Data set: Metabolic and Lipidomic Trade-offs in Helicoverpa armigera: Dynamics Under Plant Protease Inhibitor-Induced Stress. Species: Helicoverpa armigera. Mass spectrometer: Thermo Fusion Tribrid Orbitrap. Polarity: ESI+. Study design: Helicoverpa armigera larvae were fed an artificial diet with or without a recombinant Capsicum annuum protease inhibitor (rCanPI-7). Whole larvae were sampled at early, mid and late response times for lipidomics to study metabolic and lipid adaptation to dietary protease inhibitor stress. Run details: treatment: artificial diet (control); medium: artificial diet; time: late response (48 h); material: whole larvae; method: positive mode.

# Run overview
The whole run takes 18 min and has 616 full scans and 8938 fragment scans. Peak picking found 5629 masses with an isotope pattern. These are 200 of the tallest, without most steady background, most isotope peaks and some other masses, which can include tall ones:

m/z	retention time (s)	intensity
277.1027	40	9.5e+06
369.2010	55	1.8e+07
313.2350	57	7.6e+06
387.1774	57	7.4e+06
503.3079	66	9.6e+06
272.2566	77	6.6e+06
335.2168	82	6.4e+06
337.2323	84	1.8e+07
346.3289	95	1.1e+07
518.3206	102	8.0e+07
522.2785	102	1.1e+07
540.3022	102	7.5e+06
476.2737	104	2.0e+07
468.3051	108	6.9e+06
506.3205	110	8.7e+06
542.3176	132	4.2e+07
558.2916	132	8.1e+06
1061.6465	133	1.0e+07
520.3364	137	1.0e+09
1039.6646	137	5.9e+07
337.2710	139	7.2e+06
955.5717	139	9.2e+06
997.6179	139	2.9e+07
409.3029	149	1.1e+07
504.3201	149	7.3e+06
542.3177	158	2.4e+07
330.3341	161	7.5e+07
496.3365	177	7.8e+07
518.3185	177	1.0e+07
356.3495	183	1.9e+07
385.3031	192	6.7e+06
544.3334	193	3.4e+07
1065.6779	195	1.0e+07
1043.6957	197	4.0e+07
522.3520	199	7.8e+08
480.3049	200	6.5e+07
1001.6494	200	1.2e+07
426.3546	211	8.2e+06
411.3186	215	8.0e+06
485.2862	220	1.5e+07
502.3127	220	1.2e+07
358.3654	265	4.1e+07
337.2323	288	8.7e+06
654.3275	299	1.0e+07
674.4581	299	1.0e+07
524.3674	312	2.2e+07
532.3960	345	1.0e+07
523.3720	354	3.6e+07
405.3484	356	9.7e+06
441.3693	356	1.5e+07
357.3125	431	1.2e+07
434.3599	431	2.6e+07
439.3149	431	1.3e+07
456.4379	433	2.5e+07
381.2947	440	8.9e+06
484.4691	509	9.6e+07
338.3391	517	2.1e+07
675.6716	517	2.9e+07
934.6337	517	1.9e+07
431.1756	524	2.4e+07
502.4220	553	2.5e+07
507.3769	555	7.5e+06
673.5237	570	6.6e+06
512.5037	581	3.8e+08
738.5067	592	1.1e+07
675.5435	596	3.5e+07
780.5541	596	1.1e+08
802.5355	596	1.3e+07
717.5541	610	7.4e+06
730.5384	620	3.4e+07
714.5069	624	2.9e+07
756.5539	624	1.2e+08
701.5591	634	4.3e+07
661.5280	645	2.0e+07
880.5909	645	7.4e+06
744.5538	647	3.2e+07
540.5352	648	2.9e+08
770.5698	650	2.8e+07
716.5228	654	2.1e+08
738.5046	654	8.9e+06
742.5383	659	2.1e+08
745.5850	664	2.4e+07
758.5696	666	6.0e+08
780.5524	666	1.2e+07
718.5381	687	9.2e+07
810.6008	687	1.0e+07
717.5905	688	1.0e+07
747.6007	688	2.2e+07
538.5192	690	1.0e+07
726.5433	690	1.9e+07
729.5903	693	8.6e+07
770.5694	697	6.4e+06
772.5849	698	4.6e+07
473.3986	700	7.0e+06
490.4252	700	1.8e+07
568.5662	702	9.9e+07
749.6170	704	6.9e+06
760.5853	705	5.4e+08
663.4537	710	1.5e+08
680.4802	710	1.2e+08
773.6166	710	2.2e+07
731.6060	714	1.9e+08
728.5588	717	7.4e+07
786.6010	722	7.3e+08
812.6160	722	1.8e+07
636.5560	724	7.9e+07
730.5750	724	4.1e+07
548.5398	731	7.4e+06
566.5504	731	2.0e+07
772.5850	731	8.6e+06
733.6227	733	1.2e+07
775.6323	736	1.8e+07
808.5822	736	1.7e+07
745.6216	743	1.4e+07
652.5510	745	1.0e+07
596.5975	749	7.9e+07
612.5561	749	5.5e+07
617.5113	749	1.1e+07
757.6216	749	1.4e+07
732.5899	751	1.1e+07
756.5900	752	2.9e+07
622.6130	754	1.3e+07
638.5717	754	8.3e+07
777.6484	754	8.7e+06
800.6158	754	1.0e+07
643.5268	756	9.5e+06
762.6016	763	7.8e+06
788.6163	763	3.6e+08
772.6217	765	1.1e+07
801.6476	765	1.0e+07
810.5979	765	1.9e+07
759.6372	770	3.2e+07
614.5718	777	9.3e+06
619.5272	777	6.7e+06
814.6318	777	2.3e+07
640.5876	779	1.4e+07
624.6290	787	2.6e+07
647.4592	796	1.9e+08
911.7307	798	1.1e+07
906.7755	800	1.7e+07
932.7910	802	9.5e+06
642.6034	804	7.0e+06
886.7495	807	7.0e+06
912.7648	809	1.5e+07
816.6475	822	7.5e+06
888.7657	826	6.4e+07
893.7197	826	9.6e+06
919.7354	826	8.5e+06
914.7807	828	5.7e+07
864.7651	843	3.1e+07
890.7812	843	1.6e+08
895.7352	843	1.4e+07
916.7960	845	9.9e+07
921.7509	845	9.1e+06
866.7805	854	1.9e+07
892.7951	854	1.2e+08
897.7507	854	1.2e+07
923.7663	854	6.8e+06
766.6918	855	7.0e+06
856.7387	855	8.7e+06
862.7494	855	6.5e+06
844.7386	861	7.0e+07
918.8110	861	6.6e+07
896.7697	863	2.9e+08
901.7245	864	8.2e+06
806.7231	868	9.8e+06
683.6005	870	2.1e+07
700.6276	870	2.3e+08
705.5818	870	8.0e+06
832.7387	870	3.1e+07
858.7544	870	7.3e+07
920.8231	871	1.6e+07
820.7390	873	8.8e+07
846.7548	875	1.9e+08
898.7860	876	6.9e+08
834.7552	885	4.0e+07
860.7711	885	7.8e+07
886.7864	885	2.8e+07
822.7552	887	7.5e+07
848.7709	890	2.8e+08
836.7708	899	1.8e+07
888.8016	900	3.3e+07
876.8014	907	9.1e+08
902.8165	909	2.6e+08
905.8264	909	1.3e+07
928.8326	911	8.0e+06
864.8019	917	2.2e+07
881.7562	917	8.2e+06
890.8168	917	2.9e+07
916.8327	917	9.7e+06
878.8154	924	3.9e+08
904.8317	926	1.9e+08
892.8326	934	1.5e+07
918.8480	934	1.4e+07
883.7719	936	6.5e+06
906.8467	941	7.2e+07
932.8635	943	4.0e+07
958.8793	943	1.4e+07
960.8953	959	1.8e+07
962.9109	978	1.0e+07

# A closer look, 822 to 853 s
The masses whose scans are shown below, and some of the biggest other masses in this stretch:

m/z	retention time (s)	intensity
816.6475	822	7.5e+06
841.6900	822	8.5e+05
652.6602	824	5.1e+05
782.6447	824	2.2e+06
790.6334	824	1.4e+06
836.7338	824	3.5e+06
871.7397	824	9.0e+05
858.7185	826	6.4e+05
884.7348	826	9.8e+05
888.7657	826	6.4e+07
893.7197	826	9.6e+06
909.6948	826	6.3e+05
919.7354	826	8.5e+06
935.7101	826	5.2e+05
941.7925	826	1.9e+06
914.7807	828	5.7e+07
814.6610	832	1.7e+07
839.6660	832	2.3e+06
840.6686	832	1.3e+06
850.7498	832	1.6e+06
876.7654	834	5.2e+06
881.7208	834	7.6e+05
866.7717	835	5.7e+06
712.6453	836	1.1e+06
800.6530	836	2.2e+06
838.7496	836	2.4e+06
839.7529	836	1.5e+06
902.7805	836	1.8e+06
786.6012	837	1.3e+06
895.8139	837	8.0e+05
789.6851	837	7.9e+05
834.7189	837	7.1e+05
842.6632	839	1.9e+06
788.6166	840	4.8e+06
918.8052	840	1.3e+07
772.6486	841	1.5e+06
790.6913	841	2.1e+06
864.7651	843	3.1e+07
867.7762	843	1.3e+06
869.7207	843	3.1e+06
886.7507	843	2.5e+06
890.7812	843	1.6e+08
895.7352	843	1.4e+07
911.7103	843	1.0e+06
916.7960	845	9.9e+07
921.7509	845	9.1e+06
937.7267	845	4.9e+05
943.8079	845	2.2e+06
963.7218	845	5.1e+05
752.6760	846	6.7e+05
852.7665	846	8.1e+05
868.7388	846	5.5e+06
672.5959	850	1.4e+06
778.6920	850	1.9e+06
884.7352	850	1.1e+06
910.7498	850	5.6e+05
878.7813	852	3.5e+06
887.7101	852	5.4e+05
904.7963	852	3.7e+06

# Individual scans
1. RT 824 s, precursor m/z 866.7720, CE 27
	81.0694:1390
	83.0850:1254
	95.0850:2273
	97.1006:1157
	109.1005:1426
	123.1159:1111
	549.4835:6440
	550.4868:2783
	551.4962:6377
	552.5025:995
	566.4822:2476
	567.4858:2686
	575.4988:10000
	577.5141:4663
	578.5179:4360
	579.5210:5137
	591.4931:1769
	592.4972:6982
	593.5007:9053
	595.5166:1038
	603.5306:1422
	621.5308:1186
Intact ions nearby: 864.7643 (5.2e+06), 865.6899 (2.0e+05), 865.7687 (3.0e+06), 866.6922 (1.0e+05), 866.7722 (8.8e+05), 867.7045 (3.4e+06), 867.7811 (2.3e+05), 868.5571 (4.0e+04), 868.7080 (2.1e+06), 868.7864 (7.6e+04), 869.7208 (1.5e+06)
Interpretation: Ion formula probably C53H102NO7+. The selected precursor is its M+2 isotope peak.

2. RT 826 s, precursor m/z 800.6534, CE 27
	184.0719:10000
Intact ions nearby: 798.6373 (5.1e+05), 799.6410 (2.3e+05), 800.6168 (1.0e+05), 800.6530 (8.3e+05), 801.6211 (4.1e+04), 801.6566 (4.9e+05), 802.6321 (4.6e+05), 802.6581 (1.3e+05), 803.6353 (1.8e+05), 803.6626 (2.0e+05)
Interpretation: Probably PC O-38:2, C46H90NO7P, as [M+H]+.
Peak formulas, by exact mass:
  184.0719 = C5H15NO4P+

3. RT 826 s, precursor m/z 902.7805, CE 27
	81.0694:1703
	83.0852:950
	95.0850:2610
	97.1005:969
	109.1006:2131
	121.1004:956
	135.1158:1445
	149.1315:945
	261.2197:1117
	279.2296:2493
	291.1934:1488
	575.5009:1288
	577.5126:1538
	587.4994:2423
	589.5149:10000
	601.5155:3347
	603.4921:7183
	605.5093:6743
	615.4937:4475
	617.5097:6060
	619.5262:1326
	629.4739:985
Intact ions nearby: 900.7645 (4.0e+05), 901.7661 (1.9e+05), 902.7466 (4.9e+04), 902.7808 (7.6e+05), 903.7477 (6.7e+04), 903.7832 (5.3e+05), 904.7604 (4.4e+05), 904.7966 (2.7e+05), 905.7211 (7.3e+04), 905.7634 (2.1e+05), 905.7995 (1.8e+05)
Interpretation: Ion formula probably C56H104NO7+.
Peak formulas, by exact mass:
  81.0694 = C6H9+
  83.0852 = C6H11+
  95.0850 = C7H11+
  97.1005 = C7H13+
  109.1006 = C8H13+
  121.1004 = C9H13+
  135.1158 = C10H15+
  149.1315 = C11H17+
  261.2197 = C18H29O+
  279.2296 = C18H31O2+
  291.1934 = C18H27O3+
  575.5009 = C37H67O4+
  577.5126 = C37H69O4+
  587.4994 = C38H67O4+
  589.5149 = C38H69O4+
  601.5155 = C39H69O4+
  603.4921 = C38H67O5+
  605.5093 = C38H69O5+
  615.4937 = C39H67O5+
  617.5097 = C39H69O5+
  619.5262 = C39H71O5+

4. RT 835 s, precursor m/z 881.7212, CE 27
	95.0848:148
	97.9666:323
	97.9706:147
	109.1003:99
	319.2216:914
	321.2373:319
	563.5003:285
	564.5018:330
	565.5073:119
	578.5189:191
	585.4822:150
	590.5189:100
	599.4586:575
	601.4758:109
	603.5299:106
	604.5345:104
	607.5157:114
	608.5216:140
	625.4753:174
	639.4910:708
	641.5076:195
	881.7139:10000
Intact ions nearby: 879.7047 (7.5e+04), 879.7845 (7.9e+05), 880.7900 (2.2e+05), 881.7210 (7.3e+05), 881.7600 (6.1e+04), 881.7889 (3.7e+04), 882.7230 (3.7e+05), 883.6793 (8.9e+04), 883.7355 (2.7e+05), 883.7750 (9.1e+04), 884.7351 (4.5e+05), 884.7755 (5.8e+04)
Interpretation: Ion formula probably C54H98NaO7+.
Peak formulas, by exact mass:
  95.0848 = C7H11+
  109.1003 = C8H13+
  319.2216 = C18H32NaO3+
  321.2373 = C18H34NaO3+
  625.4753 = C38H66NaO5+
  639.4910 = C39H68NaO5+
  881.7139 = C54H98NaO7+ precursor

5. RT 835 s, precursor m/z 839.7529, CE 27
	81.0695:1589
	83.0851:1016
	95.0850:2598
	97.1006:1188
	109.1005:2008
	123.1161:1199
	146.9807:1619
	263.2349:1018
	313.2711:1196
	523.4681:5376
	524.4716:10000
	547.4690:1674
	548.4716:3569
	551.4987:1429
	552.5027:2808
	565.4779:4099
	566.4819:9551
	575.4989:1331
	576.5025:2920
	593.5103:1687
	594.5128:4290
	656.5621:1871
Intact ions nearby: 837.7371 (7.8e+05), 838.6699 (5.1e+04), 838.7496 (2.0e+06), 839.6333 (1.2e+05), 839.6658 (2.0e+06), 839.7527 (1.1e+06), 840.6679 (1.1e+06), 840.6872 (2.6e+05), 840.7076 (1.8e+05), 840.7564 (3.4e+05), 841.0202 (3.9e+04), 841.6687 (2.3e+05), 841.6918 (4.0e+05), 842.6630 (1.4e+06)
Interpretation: The ion is C51H100NO7+. The selected precursor is its M+1 isotope peak. The spectrum may be mixed.

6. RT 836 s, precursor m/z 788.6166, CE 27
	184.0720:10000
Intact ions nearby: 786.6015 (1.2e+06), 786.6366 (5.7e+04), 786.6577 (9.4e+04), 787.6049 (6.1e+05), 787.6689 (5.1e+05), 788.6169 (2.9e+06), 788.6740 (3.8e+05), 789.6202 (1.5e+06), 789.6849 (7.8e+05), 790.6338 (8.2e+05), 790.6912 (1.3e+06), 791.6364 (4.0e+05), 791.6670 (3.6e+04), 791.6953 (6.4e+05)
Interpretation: Fragments are those of a phosphatidylcholine. Mass fits PC 36:1, C44H86NO8P, as [M+H]+. Sum composition; the individual chains are not resolved.
Peak formulas, by exact mass:
  184.0720 = C5H15NO4P+

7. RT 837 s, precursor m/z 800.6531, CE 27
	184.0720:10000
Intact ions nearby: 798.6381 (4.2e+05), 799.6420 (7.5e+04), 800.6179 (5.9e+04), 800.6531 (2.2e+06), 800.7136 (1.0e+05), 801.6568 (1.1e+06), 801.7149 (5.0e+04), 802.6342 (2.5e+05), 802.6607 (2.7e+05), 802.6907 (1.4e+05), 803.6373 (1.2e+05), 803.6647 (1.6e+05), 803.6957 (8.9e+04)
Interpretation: Probably PC O-38:2, C46H90NO7P, as [M+H]+.
Peak formulas, by exact mass:
  184.0720 = C5H15NO4P+

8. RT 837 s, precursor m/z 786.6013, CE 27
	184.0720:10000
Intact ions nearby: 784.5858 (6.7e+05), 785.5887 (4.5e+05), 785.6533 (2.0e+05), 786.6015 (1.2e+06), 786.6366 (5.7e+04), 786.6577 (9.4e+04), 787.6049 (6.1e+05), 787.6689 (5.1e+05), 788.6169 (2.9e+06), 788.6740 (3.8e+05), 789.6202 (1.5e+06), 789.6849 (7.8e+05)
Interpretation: The ion is C44H85NO8P+.
Peak formulas, by exact mass:
  184.0720 = C5H15NO4P+

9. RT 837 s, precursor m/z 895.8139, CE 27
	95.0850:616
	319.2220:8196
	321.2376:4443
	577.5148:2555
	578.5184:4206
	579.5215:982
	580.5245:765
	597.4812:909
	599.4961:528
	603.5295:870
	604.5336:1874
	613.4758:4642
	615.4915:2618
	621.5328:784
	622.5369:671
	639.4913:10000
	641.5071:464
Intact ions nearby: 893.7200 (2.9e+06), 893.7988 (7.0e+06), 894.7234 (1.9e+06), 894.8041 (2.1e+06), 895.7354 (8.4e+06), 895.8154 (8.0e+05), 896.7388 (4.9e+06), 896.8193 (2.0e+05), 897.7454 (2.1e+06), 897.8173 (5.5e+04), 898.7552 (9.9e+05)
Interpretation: Ion formula probably C54H107N2O7+. Another ion of the same compound would help confirm this. The spectrum may be mixed.
Peak formulas, by exact mass:
  95.0850 = C7H11+
  597.4812 = C34H65N2O6+
  599.4961 = C34H67N2O6+
  603.5295 = C34H71N2O6+
  613.4758 = C34H65N2O7+
  615.4915 = C34H67N2O7+
  621.5328 = C34H73N2O7+
  622.5369 = C38H72NO5+
  641.5071 = C36H69N2O7+

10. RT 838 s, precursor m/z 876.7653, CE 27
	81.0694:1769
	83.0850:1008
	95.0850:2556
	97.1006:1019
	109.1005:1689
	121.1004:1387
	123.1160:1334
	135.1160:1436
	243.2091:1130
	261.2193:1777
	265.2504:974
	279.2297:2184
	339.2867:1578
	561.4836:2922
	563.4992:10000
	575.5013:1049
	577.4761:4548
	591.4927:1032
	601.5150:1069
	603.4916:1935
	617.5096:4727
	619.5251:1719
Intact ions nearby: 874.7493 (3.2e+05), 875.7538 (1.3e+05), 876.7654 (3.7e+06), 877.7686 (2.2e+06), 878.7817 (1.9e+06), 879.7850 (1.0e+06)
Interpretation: The ion is C54H102NO7+. Class: Glycerolipids.
Peak formulas, by exact mass:
  81.0694 = C6H9+
  83.0850 = C6H11+
  95.0850 = C7H11+
  97.1006 = C7H13+
  109.1005 = C8H13+
  121.1004 = C9H13+
  123.1160 = C9H15+
  135.1160 = C10H15+
  243.2091 = C18H27+
  261.2193 = C18H29O+
  265.2504 = C18H33O+
  279.2297 = C18H31O2+
  339.2867 = C21H39O3+
  561.4836 = C36H65O4+
  563.4992 = C36H67O4+
  575.5013 = C37H67O4+
  577.4761 = C36H65O5+
  591.4927 = C37H67O5+
  601.5150 = C39H69O4+
  603.4916 = C38H67O5+
  617.5096 = C39H69O5+
  619.5251 = C39H71O5+

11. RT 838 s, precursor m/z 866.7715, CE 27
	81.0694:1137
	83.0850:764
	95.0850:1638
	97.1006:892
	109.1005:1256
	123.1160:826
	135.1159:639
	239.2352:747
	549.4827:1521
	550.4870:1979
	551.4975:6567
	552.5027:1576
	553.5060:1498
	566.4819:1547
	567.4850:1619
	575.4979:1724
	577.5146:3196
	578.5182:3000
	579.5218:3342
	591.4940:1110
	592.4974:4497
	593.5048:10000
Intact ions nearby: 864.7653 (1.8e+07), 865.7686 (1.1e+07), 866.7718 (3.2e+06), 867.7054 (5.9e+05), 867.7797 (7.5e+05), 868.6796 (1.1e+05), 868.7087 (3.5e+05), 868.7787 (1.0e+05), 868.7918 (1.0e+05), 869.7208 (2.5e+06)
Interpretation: Ion formula probably C53H102NO7+. Class: Glycerolipids. The selected precursor is its M+2 isotope peak.

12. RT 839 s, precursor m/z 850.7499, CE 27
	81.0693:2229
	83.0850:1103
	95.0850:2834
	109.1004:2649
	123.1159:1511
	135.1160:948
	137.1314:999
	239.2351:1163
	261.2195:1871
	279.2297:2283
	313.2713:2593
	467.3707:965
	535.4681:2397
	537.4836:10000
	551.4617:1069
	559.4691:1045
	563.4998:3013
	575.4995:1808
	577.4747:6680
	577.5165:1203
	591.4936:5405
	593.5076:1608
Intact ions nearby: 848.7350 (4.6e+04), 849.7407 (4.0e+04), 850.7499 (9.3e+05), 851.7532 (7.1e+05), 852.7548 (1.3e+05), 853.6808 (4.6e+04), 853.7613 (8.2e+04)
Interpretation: Ion formula probably C52H100NO7+.
Peak formulas, by exact mass:
  81.0693 = C6H9+
  83.0850 = C6H11+
  95.0850 = C7H11+
  109.1004 = C8H13+
  123.1159 = C9H15+
  135.1160 = C10H15+
  137.1314 = C10H17+
  239.2351 = C16H31O+
  261.2195 = C18H29O+
  279.2297 = C18H31O2+
  313.2713 = C19H37O3+
  467.3707 = C28H51O5+
  535.4681 = C34H63O4+
  537.4836 = C34H65O4+
  551.4617 = C34H63O5+
  563.4998 = C36H67O4+
  575.4995 = C37H67O4+
  577.4747 = C36H65O5+
  577.5165 = C37H69O4+
  591.4936 = C37H67O5+
  593.5076 = C37H69O5+

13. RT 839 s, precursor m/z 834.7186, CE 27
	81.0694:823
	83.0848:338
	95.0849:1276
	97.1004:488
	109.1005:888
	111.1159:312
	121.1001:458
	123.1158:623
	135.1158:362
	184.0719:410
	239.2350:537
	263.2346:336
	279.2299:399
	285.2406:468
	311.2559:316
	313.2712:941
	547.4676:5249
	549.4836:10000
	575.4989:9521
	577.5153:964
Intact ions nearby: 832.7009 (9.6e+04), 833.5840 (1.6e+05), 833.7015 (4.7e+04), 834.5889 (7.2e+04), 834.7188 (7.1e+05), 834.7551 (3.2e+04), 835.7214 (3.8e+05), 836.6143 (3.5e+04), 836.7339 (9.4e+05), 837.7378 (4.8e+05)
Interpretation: Best formula C51H92O7 as [M+NH4]+; not identified further.
Peak formulas, by exact mass:
  81.0694 = C6H9+
  95.0849 = C7H11+
  97.1004 = C7H13+
  109.1005 = C8H13+
  121.1001 = C9H13+
  123.1158 = C9H15+
  239.2350 = C16H31O+
  285.2406 = C17H33O3+
  313.2712 = C19H37O3+
  547.4676 = C35H63O4+
  549.4836 = C35H65O4+
  575.4989 = C37H67O4+
  577.5153 = C37H69O4+

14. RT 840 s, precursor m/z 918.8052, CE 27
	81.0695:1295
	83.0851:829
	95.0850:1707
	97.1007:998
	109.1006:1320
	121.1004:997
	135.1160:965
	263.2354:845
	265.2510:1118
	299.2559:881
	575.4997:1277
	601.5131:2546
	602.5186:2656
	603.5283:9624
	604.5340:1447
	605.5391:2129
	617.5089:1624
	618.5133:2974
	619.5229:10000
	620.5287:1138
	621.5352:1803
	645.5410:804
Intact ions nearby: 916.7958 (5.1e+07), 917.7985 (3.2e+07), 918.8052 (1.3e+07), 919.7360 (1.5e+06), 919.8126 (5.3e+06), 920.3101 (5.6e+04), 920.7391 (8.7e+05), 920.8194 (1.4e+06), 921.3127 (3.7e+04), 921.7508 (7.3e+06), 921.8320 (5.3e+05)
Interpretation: Ion formula probably C57H106NO7+. The selected precursor is its M+2 isotope peak.

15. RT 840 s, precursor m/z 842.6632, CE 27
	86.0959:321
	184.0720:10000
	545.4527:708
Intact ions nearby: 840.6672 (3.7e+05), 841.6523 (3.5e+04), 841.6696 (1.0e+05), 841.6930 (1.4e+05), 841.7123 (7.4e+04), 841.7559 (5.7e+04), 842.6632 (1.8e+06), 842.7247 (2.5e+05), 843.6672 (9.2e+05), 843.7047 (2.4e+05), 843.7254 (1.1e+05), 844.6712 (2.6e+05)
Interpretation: Level 3: PC 40:2 | C48H92NO8P | [M+H]+.
Peak formulas, by exact mass:
  184.0720 = C5H15NO4P+
  545.4527 = C35H61O4+

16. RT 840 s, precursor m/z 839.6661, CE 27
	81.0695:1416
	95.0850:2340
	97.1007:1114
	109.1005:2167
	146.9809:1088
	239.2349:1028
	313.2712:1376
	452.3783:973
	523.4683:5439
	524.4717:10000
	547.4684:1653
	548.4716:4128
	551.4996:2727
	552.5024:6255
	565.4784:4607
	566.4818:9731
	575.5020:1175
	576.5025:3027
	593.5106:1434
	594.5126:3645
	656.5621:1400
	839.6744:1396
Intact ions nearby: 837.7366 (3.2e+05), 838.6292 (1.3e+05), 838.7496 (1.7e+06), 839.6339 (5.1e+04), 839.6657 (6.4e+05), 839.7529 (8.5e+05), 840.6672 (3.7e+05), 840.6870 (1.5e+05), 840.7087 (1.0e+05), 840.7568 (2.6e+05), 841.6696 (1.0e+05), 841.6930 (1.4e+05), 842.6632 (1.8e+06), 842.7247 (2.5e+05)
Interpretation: Fragments with one fitting formula: 109.1005 C8H13+, 97.1007 C7H13+, 95.0850 C7H11+, 81.0695 C6H9+. The spectrum may be mixed.

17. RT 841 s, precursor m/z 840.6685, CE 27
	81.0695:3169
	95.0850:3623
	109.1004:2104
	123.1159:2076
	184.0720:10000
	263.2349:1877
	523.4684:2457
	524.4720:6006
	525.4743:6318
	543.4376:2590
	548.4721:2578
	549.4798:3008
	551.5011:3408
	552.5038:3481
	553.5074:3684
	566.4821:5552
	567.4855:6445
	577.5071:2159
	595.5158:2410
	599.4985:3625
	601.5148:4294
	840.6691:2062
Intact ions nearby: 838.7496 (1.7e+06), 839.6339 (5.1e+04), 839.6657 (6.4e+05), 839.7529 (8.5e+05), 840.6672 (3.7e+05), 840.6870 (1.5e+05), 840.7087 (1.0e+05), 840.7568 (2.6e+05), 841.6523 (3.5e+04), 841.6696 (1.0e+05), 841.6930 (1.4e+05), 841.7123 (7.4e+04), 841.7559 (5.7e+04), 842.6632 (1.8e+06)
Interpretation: Fragments with one fitting formula: 123.1159 C9H15+, 109.1004 C8H13+, 95.0850 C7H11+, 81.0695 C6H9+. The spectrum may be mixed.

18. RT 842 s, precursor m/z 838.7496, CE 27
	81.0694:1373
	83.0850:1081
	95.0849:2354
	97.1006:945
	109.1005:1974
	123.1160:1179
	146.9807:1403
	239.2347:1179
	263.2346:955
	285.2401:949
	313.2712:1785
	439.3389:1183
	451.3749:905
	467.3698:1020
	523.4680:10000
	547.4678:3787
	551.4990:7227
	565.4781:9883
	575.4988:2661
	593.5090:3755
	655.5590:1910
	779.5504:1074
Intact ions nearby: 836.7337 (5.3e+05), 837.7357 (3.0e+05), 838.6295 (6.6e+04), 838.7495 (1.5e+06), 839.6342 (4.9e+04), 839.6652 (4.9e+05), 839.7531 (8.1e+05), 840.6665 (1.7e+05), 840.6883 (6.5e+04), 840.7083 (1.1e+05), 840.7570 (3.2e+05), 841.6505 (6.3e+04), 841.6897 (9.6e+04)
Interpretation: Ion formula probably C51H100NO7+.
Peak formulas, by exact mass:
  81.0694 = C6H9+
  83.0850 = C6H11+
  95.0849 = C7H11+
  97.1006 = C7H13+
  109.1005 = C8H13+
  123.1160 = C9H15+
  239.2347 = C16H31O+
  263.2346 = C18H31O+
  285.2401 = C17H33O3+
  313.2712 = C19H37O3+
  439.3389 = C26H47O5+
  451.3749 = C28H51O4+
  467.3698 = C28H51O5+
  523.4680 = C33H63O4+
  551.4990 = C35H67O4+
  565.4781 = C35H65O5+
  593.5090 = C37H69O5+

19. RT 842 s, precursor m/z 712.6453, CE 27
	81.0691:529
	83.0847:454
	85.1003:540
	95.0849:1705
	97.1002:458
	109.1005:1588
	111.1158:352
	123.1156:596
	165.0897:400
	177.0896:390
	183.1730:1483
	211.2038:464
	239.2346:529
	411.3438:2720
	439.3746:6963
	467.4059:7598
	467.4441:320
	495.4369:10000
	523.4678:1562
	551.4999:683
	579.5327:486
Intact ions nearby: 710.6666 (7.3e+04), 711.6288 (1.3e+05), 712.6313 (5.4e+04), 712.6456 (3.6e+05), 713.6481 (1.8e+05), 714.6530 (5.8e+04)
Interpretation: triacylglycerol; TG 40:0; C43H82O6; [M+NH4]+.
Peak formulas, by exact mass:
  81.0691 = C6H9+
  83.0847 = C6H11+
  85.1003 = C6H13+
  95.0849 = C7H11+
  97.1002 = C7H13+
  109.1005 = C8H13+
  123.1156 = C9H15+
  183.1730 = C12H23O+
  211.2038 = C14H27O+
  239.2346 = C16H31O+
  411.3438 = C25H47O4+
  439.3746 = C27H51O4+
  467.4059 = C29H55O4+
  495.4369 = C31H59O4+
  523.4678 = C33H63O4+
  551.4999 = C35H67O4+
  579.5327 = C37H71O4+

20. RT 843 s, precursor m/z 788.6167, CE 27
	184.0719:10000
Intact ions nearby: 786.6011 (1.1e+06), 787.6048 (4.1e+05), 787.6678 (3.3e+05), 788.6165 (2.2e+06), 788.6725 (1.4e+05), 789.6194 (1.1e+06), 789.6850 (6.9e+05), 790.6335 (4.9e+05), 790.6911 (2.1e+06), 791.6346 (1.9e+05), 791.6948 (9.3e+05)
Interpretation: Likely formula C44H86NO8P ([M+H]+, ion C44H87NO8P+).
Peak formulas, by exact mass:
  184.0719 = C5H15NO4P+

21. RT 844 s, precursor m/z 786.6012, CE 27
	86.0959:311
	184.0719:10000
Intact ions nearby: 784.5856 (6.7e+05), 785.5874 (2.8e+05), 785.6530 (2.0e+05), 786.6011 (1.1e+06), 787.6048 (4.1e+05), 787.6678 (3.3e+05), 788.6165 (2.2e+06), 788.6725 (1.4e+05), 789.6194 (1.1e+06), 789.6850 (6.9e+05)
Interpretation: The ion is C44H85NO8P+. Class: Glycerophospholipids.
Peak formulas, by exact mass:
  184.0719 = C5H15NO4P+

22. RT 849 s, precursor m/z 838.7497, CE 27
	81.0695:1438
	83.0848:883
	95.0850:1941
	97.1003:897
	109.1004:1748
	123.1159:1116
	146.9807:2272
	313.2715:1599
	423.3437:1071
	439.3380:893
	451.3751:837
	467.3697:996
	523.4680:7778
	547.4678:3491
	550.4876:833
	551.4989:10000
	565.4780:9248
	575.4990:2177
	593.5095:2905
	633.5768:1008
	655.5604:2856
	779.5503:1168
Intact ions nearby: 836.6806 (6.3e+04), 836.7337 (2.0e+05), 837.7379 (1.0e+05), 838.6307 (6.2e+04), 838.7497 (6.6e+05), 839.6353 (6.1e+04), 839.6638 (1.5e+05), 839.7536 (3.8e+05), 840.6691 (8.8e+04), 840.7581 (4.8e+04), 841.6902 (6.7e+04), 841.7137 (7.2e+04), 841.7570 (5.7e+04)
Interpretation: Ion formula probably C51H100NO7+.
Peak formulas, by exact mass:
  81.0695 = C6H9+
  83.0848 = C6H11+
  95.0850 = C7H11+
  97.1003 = C7H13+
  109.1004 = C8H13+
  123.1159 = C9H15+
  313.2715 = C19H37O3+
  423.3437 = C26H47O4+
  439.3380 = C26H47O5+
  451.3751 = C28H51O4+
  467.3697 = C28H51O5+
  523.4680 = C33H63O4+
  551.4989 = C35H67O4+
  565.4780 = C35H65O5+
  593.5095 = C37H69O5+
  633.5768 = C41H77O4+

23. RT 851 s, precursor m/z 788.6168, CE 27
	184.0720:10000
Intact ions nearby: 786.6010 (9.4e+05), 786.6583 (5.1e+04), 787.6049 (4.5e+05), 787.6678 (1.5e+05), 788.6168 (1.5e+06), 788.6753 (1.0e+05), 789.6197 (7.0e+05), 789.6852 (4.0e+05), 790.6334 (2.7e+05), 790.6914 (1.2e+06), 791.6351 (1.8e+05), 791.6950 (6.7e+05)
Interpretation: Likely formula C44H86NO8P ([M+H]+, ion C44H87NO8P+).
Peak formulas, by exact mass:
  184.0720 = C5H15NO4P+

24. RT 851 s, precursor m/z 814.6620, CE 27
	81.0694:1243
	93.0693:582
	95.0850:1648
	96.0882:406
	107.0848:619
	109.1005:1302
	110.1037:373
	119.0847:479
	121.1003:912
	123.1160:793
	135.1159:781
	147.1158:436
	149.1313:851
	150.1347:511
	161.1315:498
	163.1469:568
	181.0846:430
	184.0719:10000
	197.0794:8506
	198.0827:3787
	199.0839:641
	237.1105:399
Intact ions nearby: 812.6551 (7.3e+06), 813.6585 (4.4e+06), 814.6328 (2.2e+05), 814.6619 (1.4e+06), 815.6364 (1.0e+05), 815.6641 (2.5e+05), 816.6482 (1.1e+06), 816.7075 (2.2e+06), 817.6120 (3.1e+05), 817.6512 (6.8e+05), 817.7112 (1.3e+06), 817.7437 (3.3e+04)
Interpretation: Fragments with one fitting formula: 163.1469 C12H19+, 149.1313 C11H17+, 135.1159 C10H15+, 123.1160 C9H15+, 121.1003 C9H13+, 109.1005 C8H13+, 107.0848 C8H11+, 95.0850 C7H11+, 93.0693 C7H9+, 81.0694 C6H9+.

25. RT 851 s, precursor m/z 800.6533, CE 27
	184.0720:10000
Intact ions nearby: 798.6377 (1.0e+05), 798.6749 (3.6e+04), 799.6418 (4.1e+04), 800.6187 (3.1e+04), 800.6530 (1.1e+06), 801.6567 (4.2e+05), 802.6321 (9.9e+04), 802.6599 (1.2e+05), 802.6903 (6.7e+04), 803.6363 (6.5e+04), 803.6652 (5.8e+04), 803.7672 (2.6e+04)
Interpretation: Probably PC O-38:2, C46H90NO7P, as [M+H]+.
Peak formulas, by exact mass:
  184.0720 = C5H15NO4P+

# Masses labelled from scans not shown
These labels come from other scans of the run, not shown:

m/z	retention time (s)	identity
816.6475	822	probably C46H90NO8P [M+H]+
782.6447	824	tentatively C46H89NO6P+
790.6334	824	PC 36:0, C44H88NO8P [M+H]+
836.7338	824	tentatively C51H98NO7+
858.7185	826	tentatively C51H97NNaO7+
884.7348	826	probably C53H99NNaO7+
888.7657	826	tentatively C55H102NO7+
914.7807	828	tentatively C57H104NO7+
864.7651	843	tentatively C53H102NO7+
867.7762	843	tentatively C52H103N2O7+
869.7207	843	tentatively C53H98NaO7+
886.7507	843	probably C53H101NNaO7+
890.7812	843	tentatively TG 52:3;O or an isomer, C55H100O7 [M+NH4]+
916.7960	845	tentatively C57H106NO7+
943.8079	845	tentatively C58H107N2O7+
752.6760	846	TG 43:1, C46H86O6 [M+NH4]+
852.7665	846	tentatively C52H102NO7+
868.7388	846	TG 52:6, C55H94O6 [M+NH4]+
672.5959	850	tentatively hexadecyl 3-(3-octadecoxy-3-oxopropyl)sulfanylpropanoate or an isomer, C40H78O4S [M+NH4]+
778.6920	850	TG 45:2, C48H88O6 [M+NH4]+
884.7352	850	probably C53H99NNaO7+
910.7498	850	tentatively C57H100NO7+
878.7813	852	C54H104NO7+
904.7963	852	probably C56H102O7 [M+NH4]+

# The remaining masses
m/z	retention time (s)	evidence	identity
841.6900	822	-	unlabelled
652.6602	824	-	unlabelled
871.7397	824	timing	probably [M+H]+ of the molecule that gives 888.7657 (tentatively C55H98O7)
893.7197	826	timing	probably [M+Na]+ of the molecule that gives 888.7657 (tentatively C55H98O7)
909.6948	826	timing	probably [M+K]+ of the molecule that gives 888.7657 (tentatively C55H98O7)
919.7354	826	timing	probably [M+Na]+ of the molecule that gives 914.7807 (tentatively C57H100O7)
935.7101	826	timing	probably [M+K]+ of the molecule that gives 914.7807 (tentatively C57H100O7)
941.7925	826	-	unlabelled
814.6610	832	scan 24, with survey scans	probably an isotope peak of 812.6552
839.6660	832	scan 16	unlabelled
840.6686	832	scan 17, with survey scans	probably an isotope peak of 839.6660
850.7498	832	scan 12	tentatively C52H100NO7+
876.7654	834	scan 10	C54H102NO7+
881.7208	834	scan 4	tentatively C54H98NaO7+
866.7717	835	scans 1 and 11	perhaps an isotope peak of C53H102NO7+
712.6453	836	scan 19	TG 40:0, C43H82O6 [M+NH4]+
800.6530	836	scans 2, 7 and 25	likely PC O-38:2, C46H90NO7P [M+H]+
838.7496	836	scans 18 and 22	tentatively C51H100NO7+
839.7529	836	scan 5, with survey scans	probably an isotope peak of 838.7496
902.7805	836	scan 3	tentatively C56H104NO7+
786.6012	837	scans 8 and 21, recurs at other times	C44H85NO8P+ (perhaps background, or a peak's tail)
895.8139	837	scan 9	tentatively C54H107N2O7+ (the spectrum may be mixed)
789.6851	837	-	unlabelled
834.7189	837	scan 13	probably C51H92O7 [M+NH4]+
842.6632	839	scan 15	PC 40:2, C48H92NO8P [M+H]+
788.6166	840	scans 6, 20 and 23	PC 36:1, C44H86NO8P [M+H]+
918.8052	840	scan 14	perhaps an isotope peak of C57H106NO7+
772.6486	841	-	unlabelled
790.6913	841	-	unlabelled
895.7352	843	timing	probably [M+Na]+ of the molecule that gives 890.7812 (tentatively TG 52:3;O or an isomer)
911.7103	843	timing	probably [M+K]+ of the molecule that gives 890.7812 (tentatively TG 52:3;O or an isomer)
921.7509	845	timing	probably [M+Na]+ of the molecule that gives 916.7960 (tentatively C57H102O7)
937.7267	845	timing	probably [M+K]+ of the molecule that gives 916.7960 (tentatively C57H102O7)
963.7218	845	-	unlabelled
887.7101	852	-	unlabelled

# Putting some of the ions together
- At 826 s, 4 masses probably come from one molecule, C55H98O7: 888.7657 [M+NH4]+, 871.7397 [M+H]+, 893.7197 [M+Na]+ and 909.6948 [M+K]+.
- At 828 s, 3 masses probably come from one molecule, C57H100O7: 914.7807 [M+NH4]+, 919.7354 [M+Na]+ and 935.7101 [M+K]+.
- At 843 s, 3 masses probably come from one molecule, tentatively TG 52:3;O or an isomer (C55H100O7): 890.7812 [M+NH4]+, 895.7352 [M+Na]+ and 911.7103 [M+K]+.
- At 845 s, 3 masses probably come from one molecule, C57H102O7: 916.7960 [M+NH4]+, 921.7509 [M+Na]+ and 937.7267 [M+K]+.